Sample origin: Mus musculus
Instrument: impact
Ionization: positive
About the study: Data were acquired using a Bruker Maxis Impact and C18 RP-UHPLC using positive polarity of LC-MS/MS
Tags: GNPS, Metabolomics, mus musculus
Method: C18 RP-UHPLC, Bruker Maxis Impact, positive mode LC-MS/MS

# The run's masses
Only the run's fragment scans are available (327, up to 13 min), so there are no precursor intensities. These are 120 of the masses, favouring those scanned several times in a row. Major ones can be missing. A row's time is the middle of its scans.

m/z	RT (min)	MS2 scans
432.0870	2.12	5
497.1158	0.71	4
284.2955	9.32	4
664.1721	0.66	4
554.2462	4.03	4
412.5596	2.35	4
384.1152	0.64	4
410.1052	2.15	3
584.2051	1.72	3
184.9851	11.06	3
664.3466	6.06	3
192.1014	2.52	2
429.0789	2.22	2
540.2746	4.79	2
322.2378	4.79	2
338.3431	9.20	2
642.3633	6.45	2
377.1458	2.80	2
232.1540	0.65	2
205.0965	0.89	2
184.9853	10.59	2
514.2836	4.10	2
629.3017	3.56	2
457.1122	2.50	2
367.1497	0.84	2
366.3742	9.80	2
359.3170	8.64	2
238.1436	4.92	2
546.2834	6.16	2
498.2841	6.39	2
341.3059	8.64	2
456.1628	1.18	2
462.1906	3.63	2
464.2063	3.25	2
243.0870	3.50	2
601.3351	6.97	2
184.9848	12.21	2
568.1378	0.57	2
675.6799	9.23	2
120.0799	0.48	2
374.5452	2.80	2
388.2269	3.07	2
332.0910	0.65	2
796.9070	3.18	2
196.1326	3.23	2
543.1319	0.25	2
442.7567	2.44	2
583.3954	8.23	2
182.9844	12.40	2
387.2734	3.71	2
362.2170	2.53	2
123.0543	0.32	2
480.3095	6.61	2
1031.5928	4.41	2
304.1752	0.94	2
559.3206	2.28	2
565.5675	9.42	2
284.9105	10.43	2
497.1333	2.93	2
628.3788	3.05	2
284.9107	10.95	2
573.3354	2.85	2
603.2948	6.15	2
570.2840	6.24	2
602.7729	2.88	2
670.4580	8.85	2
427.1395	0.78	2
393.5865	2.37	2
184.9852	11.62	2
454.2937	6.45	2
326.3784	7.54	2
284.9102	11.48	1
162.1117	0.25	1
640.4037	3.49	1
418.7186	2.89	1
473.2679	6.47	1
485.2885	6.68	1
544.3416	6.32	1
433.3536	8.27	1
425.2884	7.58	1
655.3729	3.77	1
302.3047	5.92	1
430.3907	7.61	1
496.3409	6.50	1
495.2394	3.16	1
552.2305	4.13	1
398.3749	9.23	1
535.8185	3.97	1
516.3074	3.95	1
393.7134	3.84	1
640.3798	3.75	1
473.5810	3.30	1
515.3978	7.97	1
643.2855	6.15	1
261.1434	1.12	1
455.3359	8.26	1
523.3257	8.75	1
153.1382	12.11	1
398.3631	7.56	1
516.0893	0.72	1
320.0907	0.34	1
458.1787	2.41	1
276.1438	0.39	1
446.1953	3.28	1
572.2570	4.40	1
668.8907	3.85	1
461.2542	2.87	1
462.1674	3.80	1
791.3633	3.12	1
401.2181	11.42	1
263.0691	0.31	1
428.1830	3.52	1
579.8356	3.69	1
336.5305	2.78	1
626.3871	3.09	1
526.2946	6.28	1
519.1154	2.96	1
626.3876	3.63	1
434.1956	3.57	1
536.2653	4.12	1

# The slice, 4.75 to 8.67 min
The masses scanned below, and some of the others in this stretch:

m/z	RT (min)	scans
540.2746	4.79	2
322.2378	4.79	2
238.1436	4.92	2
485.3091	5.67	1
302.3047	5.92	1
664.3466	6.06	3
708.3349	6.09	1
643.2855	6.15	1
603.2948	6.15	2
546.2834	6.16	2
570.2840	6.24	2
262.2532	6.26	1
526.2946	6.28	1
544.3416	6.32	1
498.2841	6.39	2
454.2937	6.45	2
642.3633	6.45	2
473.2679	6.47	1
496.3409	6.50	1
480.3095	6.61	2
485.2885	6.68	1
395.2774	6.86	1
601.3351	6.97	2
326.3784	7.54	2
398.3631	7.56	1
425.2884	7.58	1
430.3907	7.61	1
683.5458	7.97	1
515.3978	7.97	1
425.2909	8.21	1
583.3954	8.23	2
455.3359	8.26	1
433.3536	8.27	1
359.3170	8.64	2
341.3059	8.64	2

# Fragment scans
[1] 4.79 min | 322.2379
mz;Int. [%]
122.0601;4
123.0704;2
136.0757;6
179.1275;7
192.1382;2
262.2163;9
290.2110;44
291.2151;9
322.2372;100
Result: [M+H]+ of C19H31NO3; a weak lead is methyl 12-(5-hydroxy-6-methyl-2-pyridinyl)dodecanoate, COC(=O)CCCCCCCCCCCc1ccc(O)c(C)n1 or something close to it.
Chance of each structure for C19H31NO3 [M+H]+:
- methyl 12-(5-hydroxy-6-methyl-2-pyridinyl)dodecanoate, COC(=O)CCCCCCCCCCCc1ccc(O)c(C)n1: 27%
- other: 73%
Annotated peaks:
- 322.2372 C19H32NO3+ precursor
- 290.2110 C18H28NO2+ (loss of CH4O)
- 262.2163 C17H28NO+ (loss of C2H4O2)
- 192.1382 C12H18NO+
- 136.0757 C8H10NO+
- 122.0601 C7H8NO+

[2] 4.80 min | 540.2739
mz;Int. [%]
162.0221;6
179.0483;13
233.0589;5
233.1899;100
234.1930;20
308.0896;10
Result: Tentative composition C26H42N3O7S+. Likely class: Carboxylic acids and derivatives.
Annotated peaks:
- 308.0896 C10H18N3O6S+
- 233.1899 C16H25O+
- 162.0221 C5H8NO3S+

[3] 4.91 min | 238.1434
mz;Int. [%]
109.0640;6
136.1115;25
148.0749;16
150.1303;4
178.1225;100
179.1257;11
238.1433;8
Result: C13H20NO3+; most likely C13H19NO3 as [M+H]+. No structure assigned.
Annotated peaks:
- 238.1433 C13H20NO3+ precursor
- 178.1225 C11H16NO+ (loss of C2H4O2)
- 148.0749 C9H10NO+ (loss of C4H10O2)
- 136.1115 C9H14N+
- 109.0640 C7H9O+

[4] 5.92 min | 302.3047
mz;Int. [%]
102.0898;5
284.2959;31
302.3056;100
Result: C18H40NO2+; most likely C18H39NO2 as [M+H]+. No structure assigned. This scan alone may not settle the call.
Chance of each structure for C18H39NO2 [M+H]+:
- 2,2'-(Tetradecylimino)diethanol, CCCCCCCCCCCCCCN(CCO)CCO: 31%
- other: 69%
Annotated peaks:
- 302.3056 C18H40NO2+ precursor
- 284.2959 C18H38NO+ (loss of H2O)
- 102.0898 C5H12NO+

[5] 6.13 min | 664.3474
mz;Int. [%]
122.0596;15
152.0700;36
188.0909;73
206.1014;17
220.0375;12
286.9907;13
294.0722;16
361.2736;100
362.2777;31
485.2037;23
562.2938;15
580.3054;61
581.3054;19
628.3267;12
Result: C31H55NO12P+; most likely C31H54NO12P as [M+H]+. No structure assigned.
Chance of each structure for C31H54NO12P [M+H]+:
- CCCCCC=CCC=CCC=CCC=CCCCC(=O)OC(CO)COP(=O)(O)OCCNCC1(O)OCC(O)C(O)C1O (in silico): 13%
- CCCCCC=CCC=CCC=CCC=CCCCC(=O)OCC(O)COP(=O)(O)OCCNCC1(O)OCC(O)C(O)C1O (in silico): 6%
- other: 81%
Annotated peaks:
- 581.3054 C27H50O11P+ (loss of C4H5NO)
- 361.2736 C23H37O3+
- 206.1014 C8H16NO5+
- 188.0909 C8H14NO4+
- 152.0700 C8H10NO2+
- 122.0596 C7H8NO+

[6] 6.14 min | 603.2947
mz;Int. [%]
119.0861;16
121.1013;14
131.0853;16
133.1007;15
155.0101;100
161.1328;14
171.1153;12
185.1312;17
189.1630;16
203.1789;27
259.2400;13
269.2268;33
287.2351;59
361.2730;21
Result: Tentative composition C29H48O11P+.
Annotated peaks:
- 361.2730 C23H37O3+
- 287.2351 C20H31O+
- 269.2268 C20H29+
- 259.2400 C19H31+
- 203.1789 C15H23+
- 189.1630 C14H21+
- 185.1312 C14H17+
- 171.1153 C13H15+
- 161.1328 C12H17+
- 155.0101 C3H8O5P+
- 133.1007 C10H13+
- 131.0853 C10H11+
- 121.1013 C9H13+
- 119.0861 C9H11+

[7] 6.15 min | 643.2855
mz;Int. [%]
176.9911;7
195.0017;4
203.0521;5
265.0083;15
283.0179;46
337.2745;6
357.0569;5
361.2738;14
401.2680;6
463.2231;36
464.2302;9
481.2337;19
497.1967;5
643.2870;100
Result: Tentatively the lipid LPI 20:4 (C29H49O12P, [M+Na]+).
Annotated peaks:
- 643.2870 C29H49NaO12P+ precursor
- 463.2231 C23H37NaO6P+
- 361.2738 C23H37O3+
- 337.2745 C21H37O3+
- 203.0521 C6H12NaO6+
- 195.0017 C3H9NaO6P+
- 176.9911 C3H7NaO5P+

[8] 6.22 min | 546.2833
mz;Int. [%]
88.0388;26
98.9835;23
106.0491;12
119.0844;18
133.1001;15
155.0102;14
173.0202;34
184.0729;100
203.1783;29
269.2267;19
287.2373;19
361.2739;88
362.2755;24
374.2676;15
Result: Tentatively the lipid LPS 20:4 (C26H44NO9P, [M+H]+).
Annotated peaks:
- 374.2676 C23H36NO3+
- 361.2739 C23H37O3+
- 287.2373 C20H31O+
- 269.2267 C20H29+
- 203.1783 C15H23+
- 184.0729 C5H15NO4P+
- 173.0202 C3H10O6P+
- 155.0102 C3H8O5P+
- 133.1001 C10H13+
- 119.0844 C9H11+
- 106.0491 C3H8NO3+
- 98.9835 H4O4P+
- 88.0388 C3H6NO2+

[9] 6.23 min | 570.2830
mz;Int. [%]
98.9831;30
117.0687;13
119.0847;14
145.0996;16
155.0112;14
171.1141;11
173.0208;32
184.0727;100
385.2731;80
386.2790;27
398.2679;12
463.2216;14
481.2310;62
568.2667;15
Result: Probably LPS 22:6, C28H44NO9P, as [M+H]+.
Annotated peaks:
- 481.2310 C25H38O7P+ (loss of C3H7NO2)
- 463.2216 C25H36O6P+
- 184.0727 C5H15NO4P+
- 173.0208 C3H10O6P+
- 145.0996 C11H13+
- 119.0847 C9H11+
- 117.0687 C9H9+
- 98.9831 H4O4P+

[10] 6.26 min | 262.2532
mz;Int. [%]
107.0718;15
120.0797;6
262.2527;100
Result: Tentative composition C18H32N+.
Annotated peaks:
- 262.2527 C18H32N+ precursor
- 120.0797 C8H10N+

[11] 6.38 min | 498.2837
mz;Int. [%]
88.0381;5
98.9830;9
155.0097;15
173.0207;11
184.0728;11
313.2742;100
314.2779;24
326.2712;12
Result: Probably LPS 16:0, C22H44NO9P, as [M+H]+.
Annotated peaks:
- 313.2742 C19H37O3+
- 184.0728 C5H15NO4P+
- 173.0207 C3H10O6P+
- 155.0097 C3H8O5P+
- 98.9830 H4O4P+
- 88.0381 C3H6NO2+

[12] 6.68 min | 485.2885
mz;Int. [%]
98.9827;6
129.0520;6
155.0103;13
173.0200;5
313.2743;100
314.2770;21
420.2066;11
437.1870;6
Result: Probably LPG 16:0, C22H45O9P, as [M+H]+.
Annotated peaks:
- 313.2743 C19H37O3+
- 173.0200 C3H10O6P+
- 155.0103 C3H8O5P+
- 98.9827 H4O4P+

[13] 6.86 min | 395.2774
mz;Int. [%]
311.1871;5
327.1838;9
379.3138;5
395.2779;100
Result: Tentative composition C23H39O5+. This ion alone may not settle the call.

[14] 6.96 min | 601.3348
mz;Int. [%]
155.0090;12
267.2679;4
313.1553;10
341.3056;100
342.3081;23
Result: Probably LPI 18:0, C27H53O12P, as [M+H]+.
Annotated peaks:
- 341.3056 C21H41O3+
- 267.2679 C18H35O+
- 155.0090 C3H8O5P+

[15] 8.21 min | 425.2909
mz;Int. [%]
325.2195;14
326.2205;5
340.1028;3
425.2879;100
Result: Tentative composition C22H42NaO6+. This ion alone may not settle the call.

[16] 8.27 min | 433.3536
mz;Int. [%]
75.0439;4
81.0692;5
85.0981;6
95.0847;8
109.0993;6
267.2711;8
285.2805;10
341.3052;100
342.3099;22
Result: [M+H]+ of C24H48O6; a weak lead is 3-(2,3-Dihydroxypropoxy)-2-hydroxypropyl stearate, CCCCCCCCCCCCCCCCCC(=O)OCC(O)COCC(O)CO or something close to it. Likely class: Glycerolipids.
Annotated peaks:
- 341.3052 C21H41O3+ (loss of C3H8O3)
- 109.0993 C8H13+
- 95.0847 C7H11+
- 81.0692 C6H9+
- 75.0439 C3H7O2+

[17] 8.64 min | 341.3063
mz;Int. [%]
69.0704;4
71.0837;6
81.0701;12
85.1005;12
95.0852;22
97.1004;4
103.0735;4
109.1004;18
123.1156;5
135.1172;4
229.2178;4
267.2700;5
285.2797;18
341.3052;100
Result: Probably MG 18:0, C21H42O4, as [M+H-H2O]+.
Annotated peaks:
- 341.3052 C21H41O3+ precursor
- 285.2797 C18H37O2+ (loss of C3H4O)
- 135.1172 C10H15+
- 123.1156 C9H15+
- 109.1004 C8H13+
- 103.0735 C5H11O2+
- 97.1004 C7H13+
- 95.0852 C7H11+
- 85.1005 C6H13+
- 81.0701 C6H9+
- 69.0704 C5H9+

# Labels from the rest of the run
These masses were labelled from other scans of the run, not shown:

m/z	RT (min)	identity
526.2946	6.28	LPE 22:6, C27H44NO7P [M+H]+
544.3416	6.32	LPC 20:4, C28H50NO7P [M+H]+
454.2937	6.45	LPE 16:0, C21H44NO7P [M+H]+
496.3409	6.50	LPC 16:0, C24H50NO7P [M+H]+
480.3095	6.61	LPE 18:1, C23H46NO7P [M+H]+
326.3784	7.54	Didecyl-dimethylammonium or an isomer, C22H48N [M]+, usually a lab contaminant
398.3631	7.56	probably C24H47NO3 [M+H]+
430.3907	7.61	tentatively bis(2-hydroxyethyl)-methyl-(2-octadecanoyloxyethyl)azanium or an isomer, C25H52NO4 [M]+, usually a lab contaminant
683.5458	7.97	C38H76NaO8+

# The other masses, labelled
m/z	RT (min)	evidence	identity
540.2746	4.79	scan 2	tentatively C26H42N3O7S+
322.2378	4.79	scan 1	tentatively methyl 12-(5-hydroxy-6-methyl-2-pyridinyl)dodecanoate or an isomer, C19H31NO3 [M+H]+
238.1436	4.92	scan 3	probably C13H19NO3 [M+H]+
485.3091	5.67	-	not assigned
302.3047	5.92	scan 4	probably C18H39NO2 [M+H]+
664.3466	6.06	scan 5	probably C31H54NO12P [M+H]+
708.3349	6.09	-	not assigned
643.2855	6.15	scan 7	tentatively LPI 20:4, C29H49O12P [M+Na]+
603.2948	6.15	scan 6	tentatively C29H48O11P+
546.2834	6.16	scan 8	tentatively LPS 20:4, C26H44NO9P [M+H]+
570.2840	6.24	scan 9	likely LPS 22:6, C28H44NO9P [M+H]+
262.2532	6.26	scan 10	tentatively C18H32N+
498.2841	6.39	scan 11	likely LPS 16:0, C22H44NO9P [M+H]+
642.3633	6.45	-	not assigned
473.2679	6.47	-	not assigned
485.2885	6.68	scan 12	likely LPG 16:0, C22H45O9P [M+H]+
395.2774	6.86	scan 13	tentatively C23H39O5+
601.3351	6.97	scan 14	likely LPI 18:0, C27H53O12P [M+H]+
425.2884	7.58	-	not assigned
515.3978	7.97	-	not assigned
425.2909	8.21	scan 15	tentatively C22H42NaO6+
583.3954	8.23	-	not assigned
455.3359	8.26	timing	probably [M+Na]+ of the molecule that gives 433.3536 (C24H48O6), usually a lab contaminant
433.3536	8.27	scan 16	tentatively 3-(2,3-Dihydroxypropoxy)-2-hydroxypropyl stearate or an isomer, C24H48O6 [M+H]+, usually a lab contaminant
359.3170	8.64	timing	probably [M+H]+ of the molecule that gives 341.3059 (likely MG 18:0)
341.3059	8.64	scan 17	likely MG 18:0, C21H42O4 [M+H-H2O]+

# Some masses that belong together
- At 8.27 min, 2 masses probably come from one molecule, tentatively 3-(2,3-Dihydroxypropoxy)-2-hydroxypropyl stearate or an isomer (C24H48O6), usually a lab contaminant: 433.3536 [M+H]+ and 455.3359 [M+Na]+.
- At 8.64 min, 2 masses probably come from one molecule, likely MG 18:0 (C21H42O4): 341.3059 [M+H-H2O]+ and 359.3170 [M+H]+.